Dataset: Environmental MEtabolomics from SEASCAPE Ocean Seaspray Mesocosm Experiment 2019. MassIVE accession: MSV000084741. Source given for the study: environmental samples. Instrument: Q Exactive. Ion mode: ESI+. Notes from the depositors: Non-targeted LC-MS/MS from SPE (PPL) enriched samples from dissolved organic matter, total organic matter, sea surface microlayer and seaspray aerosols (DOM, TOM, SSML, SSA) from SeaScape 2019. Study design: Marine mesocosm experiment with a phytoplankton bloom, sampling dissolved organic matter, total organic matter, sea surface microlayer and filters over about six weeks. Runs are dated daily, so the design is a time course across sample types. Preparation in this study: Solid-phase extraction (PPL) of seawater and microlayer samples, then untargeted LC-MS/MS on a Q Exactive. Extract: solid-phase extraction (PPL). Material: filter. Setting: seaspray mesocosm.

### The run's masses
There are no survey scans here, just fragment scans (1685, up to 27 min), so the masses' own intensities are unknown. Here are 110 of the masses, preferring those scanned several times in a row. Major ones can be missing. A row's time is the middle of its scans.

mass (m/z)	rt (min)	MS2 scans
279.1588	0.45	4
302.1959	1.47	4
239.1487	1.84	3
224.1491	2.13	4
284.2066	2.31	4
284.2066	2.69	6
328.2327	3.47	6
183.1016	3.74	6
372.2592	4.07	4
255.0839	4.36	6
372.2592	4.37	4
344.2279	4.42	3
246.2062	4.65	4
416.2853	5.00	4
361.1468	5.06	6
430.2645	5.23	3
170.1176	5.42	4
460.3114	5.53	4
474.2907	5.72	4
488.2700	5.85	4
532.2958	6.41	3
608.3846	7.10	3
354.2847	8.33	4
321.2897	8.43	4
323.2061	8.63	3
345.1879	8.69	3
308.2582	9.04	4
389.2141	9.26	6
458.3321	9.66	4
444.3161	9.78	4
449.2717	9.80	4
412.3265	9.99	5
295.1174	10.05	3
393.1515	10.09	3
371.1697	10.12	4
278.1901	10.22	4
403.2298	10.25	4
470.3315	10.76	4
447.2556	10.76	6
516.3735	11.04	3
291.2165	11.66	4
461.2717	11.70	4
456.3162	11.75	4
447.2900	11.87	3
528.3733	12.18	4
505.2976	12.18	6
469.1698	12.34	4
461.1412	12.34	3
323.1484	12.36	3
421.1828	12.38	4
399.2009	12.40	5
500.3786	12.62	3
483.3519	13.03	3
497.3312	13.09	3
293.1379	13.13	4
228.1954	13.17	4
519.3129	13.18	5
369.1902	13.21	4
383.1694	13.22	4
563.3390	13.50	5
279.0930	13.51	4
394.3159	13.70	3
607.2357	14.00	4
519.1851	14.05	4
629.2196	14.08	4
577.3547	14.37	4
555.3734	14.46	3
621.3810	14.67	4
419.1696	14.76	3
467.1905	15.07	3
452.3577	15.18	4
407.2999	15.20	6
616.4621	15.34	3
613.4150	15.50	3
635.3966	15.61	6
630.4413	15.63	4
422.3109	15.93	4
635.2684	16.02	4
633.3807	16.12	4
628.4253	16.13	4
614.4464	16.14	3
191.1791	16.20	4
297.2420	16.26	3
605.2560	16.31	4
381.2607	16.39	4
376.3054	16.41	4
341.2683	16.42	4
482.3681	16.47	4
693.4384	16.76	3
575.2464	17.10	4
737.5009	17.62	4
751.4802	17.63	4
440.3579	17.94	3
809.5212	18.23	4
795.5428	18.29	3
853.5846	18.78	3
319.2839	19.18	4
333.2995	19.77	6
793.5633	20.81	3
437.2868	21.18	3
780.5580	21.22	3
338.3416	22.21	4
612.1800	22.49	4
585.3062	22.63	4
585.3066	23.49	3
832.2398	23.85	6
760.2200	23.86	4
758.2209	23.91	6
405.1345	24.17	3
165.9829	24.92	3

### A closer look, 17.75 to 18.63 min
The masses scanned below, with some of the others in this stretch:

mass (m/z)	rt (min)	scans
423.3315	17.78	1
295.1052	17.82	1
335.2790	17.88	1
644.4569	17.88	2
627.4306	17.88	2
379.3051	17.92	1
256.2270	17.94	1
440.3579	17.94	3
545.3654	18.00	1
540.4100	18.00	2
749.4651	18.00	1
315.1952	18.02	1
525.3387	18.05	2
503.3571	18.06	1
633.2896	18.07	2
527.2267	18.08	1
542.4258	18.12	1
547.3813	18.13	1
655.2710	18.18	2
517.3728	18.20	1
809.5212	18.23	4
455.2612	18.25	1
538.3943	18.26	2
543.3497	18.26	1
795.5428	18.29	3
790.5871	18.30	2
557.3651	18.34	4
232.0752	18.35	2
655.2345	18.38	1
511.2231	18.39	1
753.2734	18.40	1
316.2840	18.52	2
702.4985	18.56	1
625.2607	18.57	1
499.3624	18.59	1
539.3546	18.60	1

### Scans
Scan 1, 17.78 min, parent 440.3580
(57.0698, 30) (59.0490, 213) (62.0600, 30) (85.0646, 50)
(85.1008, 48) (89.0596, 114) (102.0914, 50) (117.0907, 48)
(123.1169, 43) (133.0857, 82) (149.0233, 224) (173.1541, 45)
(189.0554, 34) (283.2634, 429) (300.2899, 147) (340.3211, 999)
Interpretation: Composition C22H50NO7+; not identified further. Class: Organooxygen compounds. This scan alone may not settle the call.
Peak formulas, by exact mass:
340.3211: C21H42NO2+
173.1541: C10H21O2+
133.0857: C6H13O3+
123.1169: C9H15+
117.0907: C6H13O2+
89.0596: C4H9O2+
85.1008: C6H13+
85.0646: C5H9O+
59.0490: C3H7O+

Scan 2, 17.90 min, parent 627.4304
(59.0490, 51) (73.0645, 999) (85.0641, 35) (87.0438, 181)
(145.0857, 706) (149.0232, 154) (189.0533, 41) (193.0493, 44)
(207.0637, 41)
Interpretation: Tentative composition C31H63O12+. This ion alone may not settle the call.
Peak formulas, by exact mass:
193.0493: C10H9O4+
189.0533: C11H9O3+
149.0232: C8H5O3+
145.0857: C7H13O3+
87.0438: C4H7O2+
73.0645: C4H9O+
59.0490: C3H7O+

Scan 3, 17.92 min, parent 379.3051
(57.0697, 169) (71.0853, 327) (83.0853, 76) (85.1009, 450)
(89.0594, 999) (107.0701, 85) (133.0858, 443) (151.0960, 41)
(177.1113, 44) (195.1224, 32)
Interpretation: Tentatively 2-[2-[2-[2-(2-decoxyethoxy)ethoxy]ethoxy]ethoxy]ethanol, CCCCCCCCCCOCCOCCOCCOCCOCCO or a related isomer (C20H42O6, [M+H]+). Class: Organooxygen compounds.
Peak formulas, by exact mass:
177.1113: C8H17O4+
151.0960: C6H15O4+
133.0858: C6H13O3+
107.0701: C4H11O3+
89.0594: C4H9O2+
85.1009: C6H13+
83.0853: C6H11+
71.0853: C5H11+
57.0697: C4H9+

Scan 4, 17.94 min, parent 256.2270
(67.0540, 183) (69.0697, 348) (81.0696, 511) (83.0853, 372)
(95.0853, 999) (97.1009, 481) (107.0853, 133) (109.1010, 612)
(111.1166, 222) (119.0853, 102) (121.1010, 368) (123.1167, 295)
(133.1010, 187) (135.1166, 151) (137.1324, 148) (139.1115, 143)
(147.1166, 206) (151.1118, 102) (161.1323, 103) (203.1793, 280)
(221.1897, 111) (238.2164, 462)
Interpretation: Composition C15H30NO2+; not identified further.
Peak formulas, by exact mass:
238.2164: C15H28NO+ (loss of H2O)
221.1897: C15H25O+ (loss of H2O + NH3)
203.1793: C15H23+ (loss of 2 H2O + NH3)
161.1323: C12H17+
139.1115: C9H15O+
137.1324: C10H17+
135.1166: C10H15+
133.1010: C10H13+
123.1167: C9H15+
121.1010: C9H13+
119.0853: C9H11+
111.1166: C8H15+
109.1010: C8H13+
107.0853: C8H11+
97.1009: C7H13+
95.0853: C7H11+
83.0853: C6H11+
81.0696: C6H9+
69.0697: C5H9+
67.0540: C5H7+

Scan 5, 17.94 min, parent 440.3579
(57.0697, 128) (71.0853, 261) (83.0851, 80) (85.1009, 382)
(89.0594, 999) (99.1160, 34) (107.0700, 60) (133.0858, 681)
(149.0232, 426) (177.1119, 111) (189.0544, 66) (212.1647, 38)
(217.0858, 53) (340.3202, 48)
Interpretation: Tentatively CCCCCCCCCCOCCOCCOCCOCCOCCOCCO or a related isomer (C22H46O7, [M+NH4]+). Class: Organooxygen compounds.
Structure candidates for C22H46O7 [M+NH4]+, most likely first:
CCCCCCCCCCOCCOCCOCCOCCOCCOCCO (0.47)
CC(C)CCCCCCCOCCOCCOCCOCCOCCOCCO (0.06)
not listed (0.47)
Peak formulas, by exact mass:
340.3202: C21H42NO2+
177.1119: C8H17O4+
133.0858: C6H13O3+
107.0700: C4H11O3+
89.0594: C4H9O2+
85.1009: C6H13+
83.0851: C6H11+
71.0853: C5H11+
57.0697: C4H9+

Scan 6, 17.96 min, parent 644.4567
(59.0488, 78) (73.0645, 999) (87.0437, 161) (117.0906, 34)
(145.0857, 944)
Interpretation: C31H66NO12+; most likely C31H62O12 as [M+NH4]+. No structure assigned.
Peak formulas, by exact mass:
145.0857: C7H13O3+
87.0437: C4H7O2+
73.0645: C4H9O+
59.0488: C3H7O+

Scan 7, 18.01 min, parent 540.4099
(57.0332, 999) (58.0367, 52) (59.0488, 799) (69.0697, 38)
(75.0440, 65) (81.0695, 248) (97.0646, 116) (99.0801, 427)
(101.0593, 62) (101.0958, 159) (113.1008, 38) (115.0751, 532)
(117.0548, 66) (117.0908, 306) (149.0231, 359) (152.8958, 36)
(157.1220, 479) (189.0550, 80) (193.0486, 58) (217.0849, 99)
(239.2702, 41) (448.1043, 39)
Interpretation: C27H58NO9+; most likely C27H54O9 as [M+NH4]+. No structure assigned. Class: Organooxygen compounds.
Structure candidates for C27H54O9 [M+NH4]+, most likely first:
C=CCOCC(C)OCC(C)OCC(C)OCC(C)OCC(C)OCC(C)OCC(C)OCC(C)O (in silico) (0.19)
C=CCOC(C)COC(C)COC(C)COC(C)COC(C)COC(C)COC(C)COC(C)CO (in silico) (0.03)
not listed (0.78)
Peak formulas, by exact mass:
217.0849: C13H13O3+
193.0486: C10H9O4+
189.0550: C11H9O3+
157.1220: C9H17O2+
149.0231: C8H5O3+
117.0908: C6H13O2+
117.0548: C5H9O3+
115.0751: C6H11O2+
101.0958: C6H13O+
101.0593: C5H9O2+
99.0801: C6H11O+
97.0646: C6H9O+
81.0695: C6H9+
75.0440: C3H7O2+
59.0488: C3H7O+
57.0332: C3H5O+

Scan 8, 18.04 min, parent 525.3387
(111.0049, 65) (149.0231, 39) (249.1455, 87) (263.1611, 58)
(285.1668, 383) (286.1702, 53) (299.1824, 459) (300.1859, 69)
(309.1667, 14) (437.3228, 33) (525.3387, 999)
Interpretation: Not annotated.

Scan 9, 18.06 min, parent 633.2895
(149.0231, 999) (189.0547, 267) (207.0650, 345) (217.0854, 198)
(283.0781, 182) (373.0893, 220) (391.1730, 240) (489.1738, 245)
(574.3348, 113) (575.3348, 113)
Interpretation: C33H45O12+; most likely C33H44O12 as [M+H]+. No structure assigned. This ion alone may not settle the call.
Peak formulas, by exact mass:
489.1738: C25H29O10+
217.0854: C13H13O3+
207.0650: C11H11O4+
189.0547: C11H9O3+
149.0231: C8H5O3+

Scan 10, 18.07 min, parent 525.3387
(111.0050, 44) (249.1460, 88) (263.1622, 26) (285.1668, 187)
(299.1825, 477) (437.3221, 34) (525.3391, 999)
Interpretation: Ranked ion formulas (unconfirmed): C27H50NaO8+ 0.37.

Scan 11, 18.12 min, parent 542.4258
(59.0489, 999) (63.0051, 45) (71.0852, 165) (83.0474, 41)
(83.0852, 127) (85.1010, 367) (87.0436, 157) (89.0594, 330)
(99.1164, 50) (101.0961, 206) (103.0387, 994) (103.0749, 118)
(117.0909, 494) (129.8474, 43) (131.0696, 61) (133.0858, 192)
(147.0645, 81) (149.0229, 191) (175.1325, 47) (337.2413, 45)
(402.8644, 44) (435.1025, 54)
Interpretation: C27H60NO9+; most likely C27H56O9 as [M+NH4]+. No structure assigned. Class: Organooxygen compounds.
Structure candidates for C27H56O9 [M+NH4]+, most likely first:
CCCOC(C)COC(C)COC(C)COC(C)COC(C)COC(C)COC(C)COC(C)CO (0.18)
CC(O)COC(C)COC(C)COC(C)COC(C)COC(C)COC(C)COC(C)COC(C)C (in silico) (0.05)
not listed (0.77)
Peak formulas, by exact mass:
175.1325: C9H19O3+
149.0229: C8H5O3+
147.0645: C6H11O4+
133.0858: C6H13O3+
131.0696: C6H11O3+
117.0909: C6H13O2+
103.0749: C5H11O2+
103.0387: C4H7O3+
101.0961: C6H13O+
99.1164: C7H15+
89.0594: C4H9O2+
87.0436: C4H7O2+
85.1010: C6H13+
83.0852: C6H11+
71.0852: C5H11+
59.0489: C3H7O+

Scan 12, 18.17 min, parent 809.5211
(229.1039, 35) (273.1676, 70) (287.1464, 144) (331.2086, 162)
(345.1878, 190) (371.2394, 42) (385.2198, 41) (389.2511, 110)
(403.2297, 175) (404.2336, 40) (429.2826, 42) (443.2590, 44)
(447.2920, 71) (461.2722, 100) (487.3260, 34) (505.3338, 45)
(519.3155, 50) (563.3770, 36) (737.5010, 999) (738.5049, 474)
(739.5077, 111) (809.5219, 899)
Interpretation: Tentative composition C39H78NaO15+. This ion alone may not settle the call.
Peak formulas, by exact mass:
809.5219: C39H78NaO15+ (precursor)
505.3338: C24H50NaO9+
461.2722: C21H42NaO9+
447.2920: C21H44NaO8+
403.2297: C18H36NaO8+
389.2511: C18H38NaO7+
385.2198: C18H34NaO7+
371.2394: C18H36NaO6+
345.1878: C15H30NaO7+
331.2086: C15H32NaO6+
287.1464: C12H24NaO6+
273.1676: C12H26NaO5+

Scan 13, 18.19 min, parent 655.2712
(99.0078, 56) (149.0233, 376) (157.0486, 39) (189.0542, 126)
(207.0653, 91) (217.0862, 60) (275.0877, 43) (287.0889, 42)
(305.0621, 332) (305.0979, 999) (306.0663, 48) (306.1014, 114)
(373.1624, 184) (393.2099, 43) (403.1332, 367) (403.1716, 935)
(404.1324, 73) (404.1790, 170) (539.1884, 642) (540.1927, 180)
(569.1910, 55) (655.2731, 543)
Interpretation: C33H44NaO12+; most likely C33H44O12 as [M+Na]+. No structure assigned.
Peak formulas, by exact mass:
655.2731: C33H44NaO12+ (precursor)
539.1884: C27H32NaO10+
404.1790: C20H29NaO7+•
403.1716: C20H28NaO7+
393.2099: C16H34NaO9+
373.1624: C19H26NaO6+
305.0621: C13H14NaO7+
287.0889: C14H16NaO5+
275.0877: C13H16NaO5+
217.0862: C13H13O3+
207.0653: C11H11O4+
189.0542: C11H9O3+
149.0233: C8H5O3+
99.0078: C4H3O3+

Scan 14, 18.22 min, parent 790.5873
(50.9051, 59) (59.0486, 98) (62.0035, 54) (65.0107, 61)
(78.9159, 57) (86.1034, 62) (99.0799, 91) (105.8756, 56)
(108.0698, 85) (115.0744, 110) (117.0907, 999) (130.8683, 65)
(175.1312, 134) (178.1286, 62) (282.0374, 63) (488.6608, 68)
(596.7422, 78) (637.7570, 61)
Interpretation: [M+NH4]+ of C39H80O14; best candidate, uncertain: CC(O)COC(C)COC(C)COC(C)COC(C)COC(C)COC(C)COC(C)COC(C)COC(C)COC(C)COC(C)COC(C)CO. This scan alone may not settle the call.
Structure candidates for C39H80O14 [M+NH4]+, most likely first:
CC(O)COC(C)COC(C)COC(C)COC(C)COC(C)COC(C)COC(C)COC(C)COC(C)COC(C)COC(C)COC(C)CO (0.66)
not listed (0.34)
Peak formulas, by exact mass:
117.0907: C6H13O2+
115.0744: C6H11O2+
99.0799: C6H11O+
59.0486: C3H7O+

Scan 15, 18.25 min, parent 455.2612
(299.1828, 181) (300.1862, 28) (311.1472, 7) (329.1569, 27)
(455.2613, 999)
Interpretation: C22H40NaO8+; most likely C22H40O8 as [M+Na]+. No structure assigned.
Structure candidates for C22H40O8 [M+Na]+, most likely first:
CCCCC(CC)C(=O)OCCOCCOCCOC(=O)C(CCCC)CC(=O)O (in silico) (0.17)
not listed (0.83)
Peak formulas, by exact mass:
455.2613: C22H40NaO8+ (precursor)
329.1569: C14H26NaO7+
299.1828: C14H28NaO5+

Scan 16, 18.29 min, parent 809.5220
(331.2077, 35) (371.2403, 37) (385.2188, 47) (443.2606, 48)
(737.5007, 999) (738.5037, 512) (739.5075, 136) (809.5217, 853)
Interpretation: C39H78NaO15+; most likely C39H78O15 as [M+Na]+. No structure assigned. This ion alone may not settle the call.
Peak formulas, by exact mass:
809.5217: C39H78NaO15+ (precursor)
737.5007: C36H74NaO13+ (loss of C3H4O2)
443.2606: C21H40NaO8+
385.2188: C18H34NaO7+

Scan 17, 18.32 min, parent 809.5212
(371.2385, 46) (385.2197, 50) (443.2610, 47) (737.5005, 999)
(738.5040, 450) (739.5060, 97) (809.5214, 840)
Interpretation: Tentative composition C39H78NaO15+. This ion alone may not settle the call.
Peak formulas, by exact mass:
809.5214: C39H78NaO15+ (precursor)
737.5005: C36H74NaO13+ (loss of C3H4O2)
443.2610: C21H40NaO8+
385.2197: C18H34NaO7+

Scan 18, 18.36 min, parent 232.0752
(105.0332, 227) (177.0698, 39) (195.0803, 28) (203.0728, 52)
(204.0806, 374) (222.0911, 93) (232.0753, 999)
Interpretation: Likely 2-Cyano-3,3-diphenylacrylic acid, N#CC(C(=O)O)=C(c1ccccc1)c1ccccc1 (C16H11NO2, [M+H-H2O]+). Class: Benzene and substituted derivatives.
Structure candidates for C16H11NO2 [M+H-H2O]+, most likely first:
2-Cyano-3,3-diphenylacrylic acid, N#CC(C(=O)O)=C(c1ccccc1)c1ccccc1 (0.80)
not listed (0.20)
Peak formulas, by exact mass:
232.0753: C16H10NO+ (precursor)
204.0806: C15H10N+ (loss of CO)
203.0728: C15H9N+•
177.0698: C14H9+ (loss of C2HNO)
105.0332: C7H5O+

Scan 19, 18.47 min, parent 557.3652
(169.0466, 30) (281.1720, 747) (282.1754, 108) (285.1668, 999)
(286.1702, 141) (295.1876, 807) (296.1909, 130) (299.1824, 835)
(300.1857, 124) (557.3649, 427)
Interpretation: C28H54NaO9+; most likely C28H54O9 as [M+Na]+. No structure assigned.
Peak formulas, by exact mass:
557.3649: C28H54NaO9+ (precursor)
299.1824: C14H28NaO5+
295.1876: C15H28NaO4+
285.1668: C13H26NaO5+
281.1720: C14H26NaO4+

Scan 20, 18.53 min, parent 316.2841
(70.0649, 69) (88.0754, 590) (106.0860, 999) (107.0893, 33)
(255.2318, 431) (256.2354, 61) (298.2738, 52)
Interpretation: Likely N,N-bis(2-hydroxyethyl)tetradecanamide, CCCCCCCCCCCCCC(=O)N(CCO)CCO or a close isomer (C18H37NO3, [M+H]+). Class: Fatty Acyls.
Peak formulas, by exact mass:
298.2738: C18H36NO2+ (loss of H2O)
255.2318: C16H31O2+ (loss of C2H7NO)
106.0860: C4H12NO2+
88.0754: C4H10NO+
70.0649: C4H8N+

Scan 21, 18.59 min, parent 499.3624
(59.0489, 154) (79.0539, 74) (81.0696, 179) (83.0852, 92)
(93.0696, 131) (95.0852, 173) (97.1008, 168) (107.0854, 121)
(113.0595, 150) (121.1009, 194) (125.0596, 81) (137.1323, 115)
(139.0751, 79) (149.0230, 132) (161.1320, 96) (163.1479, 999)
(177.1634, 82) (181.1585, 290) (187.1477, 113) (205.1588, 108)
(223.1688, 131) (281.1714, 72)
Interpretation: Tentative composition C28H51O7+. This ion alone may not settle the call.
Peak formulas, by exact mass:
223.1688: C14H23O2+
205.1588: C14H21O+
187.1477: C14H19+
181.1585: C12H21O+
177.1634: C13H21+
163.1479: C12H19+
161.1320: C12H17+
149.0230: C8H5O3+
139.0751: C8H11O2+
137.1323: C10H17+
125.0596: C7H9O2+
121.1009: C9H13+
113.0595: C6H9O2+
107.0854: C8H11+
97.1008: C7H13+
95.0852: C7H11+
93.0696: C7H9+
83.0852: C6H11+
81.0696: C6H9+
79.0539: C6H7+
59.0489: C3H7O+

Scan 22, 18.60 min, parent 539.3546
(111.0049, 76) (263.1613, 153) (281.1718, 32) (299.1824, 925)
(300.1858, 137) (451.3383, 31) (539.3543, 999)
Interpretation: Tentative composition C28H52NaO8+.
Peak formulas, by exact mass:
539.3543: C28H52NaO8+ (precursor)
299.1824: C14H28NaO5+
263.1613: C14H24NaO3+
111.0049: C3H4NaO3+

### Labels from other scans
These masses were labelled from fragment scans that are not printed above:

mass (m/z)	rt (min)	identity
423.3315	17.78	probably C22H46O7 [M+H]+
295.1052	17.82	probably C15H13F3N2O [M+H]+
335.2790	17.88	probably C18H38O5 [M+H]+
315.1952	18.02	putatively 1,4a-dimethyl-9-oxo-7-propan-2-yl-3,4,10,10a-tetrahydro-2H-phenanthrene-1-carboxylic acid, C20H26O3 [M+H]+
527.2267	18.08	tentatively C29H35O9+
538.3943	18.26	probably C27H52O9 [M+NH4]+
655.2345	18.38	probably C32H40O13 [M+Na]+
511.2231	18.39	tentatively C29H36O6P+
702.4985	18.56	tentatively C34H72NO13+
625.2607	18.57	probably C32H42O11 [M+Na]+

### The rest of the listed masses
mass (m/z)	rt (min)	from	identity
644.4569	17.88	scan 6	probably C31H62O12 [M+NH4]+
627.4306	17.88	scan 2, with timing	probably [M+H]+ of the molecule that gives 644.4569 (C31H62O12)
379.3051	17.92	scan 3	tentatively 2-[2-[2-[2-(2-decoxyethoxy)ethoxy]ethoxy]ethoxy]ethanol or an isomer, C20H42O6 [M+H]+, usually a lab contaminant
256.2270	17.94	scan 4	C15H30NO2+
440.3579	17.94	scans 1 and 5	tentatively CCCCCCCCCCOCCOCCOCCOCCOCCOCCO or an isomer, C22H46O7 [M+NH4]+, usually a lab contaminant
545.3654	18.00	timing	probably [M+Na]+ of the molecule that gives 540.4100 (C27H54O9)
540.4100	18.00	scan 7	probably C27H54O9 [M+NH4]+
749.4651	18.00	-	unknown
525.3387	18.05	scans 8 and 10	unknown
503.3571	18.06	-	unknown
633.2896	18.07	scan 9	probably C33H44O12 [M+H]+
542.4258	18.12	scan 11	probably C27H56O9 [M+NH4]+
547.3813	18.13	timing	probably [M+Na]+ of the molecule that gives 542.4258 (C27H56O9)
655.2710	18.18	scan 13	probably C33H44O12 [M+Na]+
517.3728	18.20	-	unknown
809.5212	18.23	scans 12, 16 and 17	probably C39H78O15 [M+Na]+
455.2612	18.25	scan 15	probably C22H40O8 [M+Na]+
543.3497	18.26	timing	probably [M+Na]+ of the molecule that gives 538.3943 (C27H52O9)
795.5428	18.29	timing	probably [M+Na]+ of the molecule that gives 790.5871 (C39H80O14), usually a lab contaminant
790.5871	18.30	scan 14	tentatively CC(O)COC(C)COC(C)COC(C)COC(C)COC(C)COC(C)COC(C)COC(C)COC(C)COC(C)COC(C)COC(C)CO, C39H80O14 [M+NH4]+, usually a lab contaminant
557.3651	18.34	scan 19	probably C28H54O9 [M+Na]+
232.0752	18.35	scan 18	likely 2-Cyano-3,3-diphenylacrylic acid, C16H11NO2 [M+H-H2O]+
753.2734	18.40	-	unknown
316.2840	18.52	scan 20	likely N,N-bis(2-hydroxyethyl)tetradecanamide or an isomer, C18H37NO3 [M+H]+, usually a lab contaminant
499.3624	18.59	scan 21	tentatively C28H51O7+
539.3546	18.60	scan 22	tentatively C28H52NaO8+

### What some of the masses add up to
- At 17.88 min, 2 masses probably come from one molecule, C31H62O12: 644.4569 [M+NH4]+ and 627.4306 [M+H]+.
- At 18.00 min, 2 masses probably come from one molecule, C27H54O9: 540.4100 [M+NH4]+ and 545.3654 [M+Na]+.
- At 18.12 min, 2 masses probably come from one molecule, C27H56O9: 542.4258 [M+NH4]+ and 547.3813 [M+Na]+.
- At 18.26 min, 2 masses probably come from one molecule, C27H52O9: 538.3943 [M+NH4]+ and 543.3497 [M+Na]+.
- At 18.30 min, 2 masses probably come from one molecule, tentatively CC(O)COC(C)COC(C)COC(C)COC(C)COC(C)COC(C)COC(C)COC(C)COC(C)COC(C)COC(C)COC(C)CO (C39H80O14), usually a lab contaminant: 790.5871 [M+NH4]+ and 795.5428 [M+Na]+.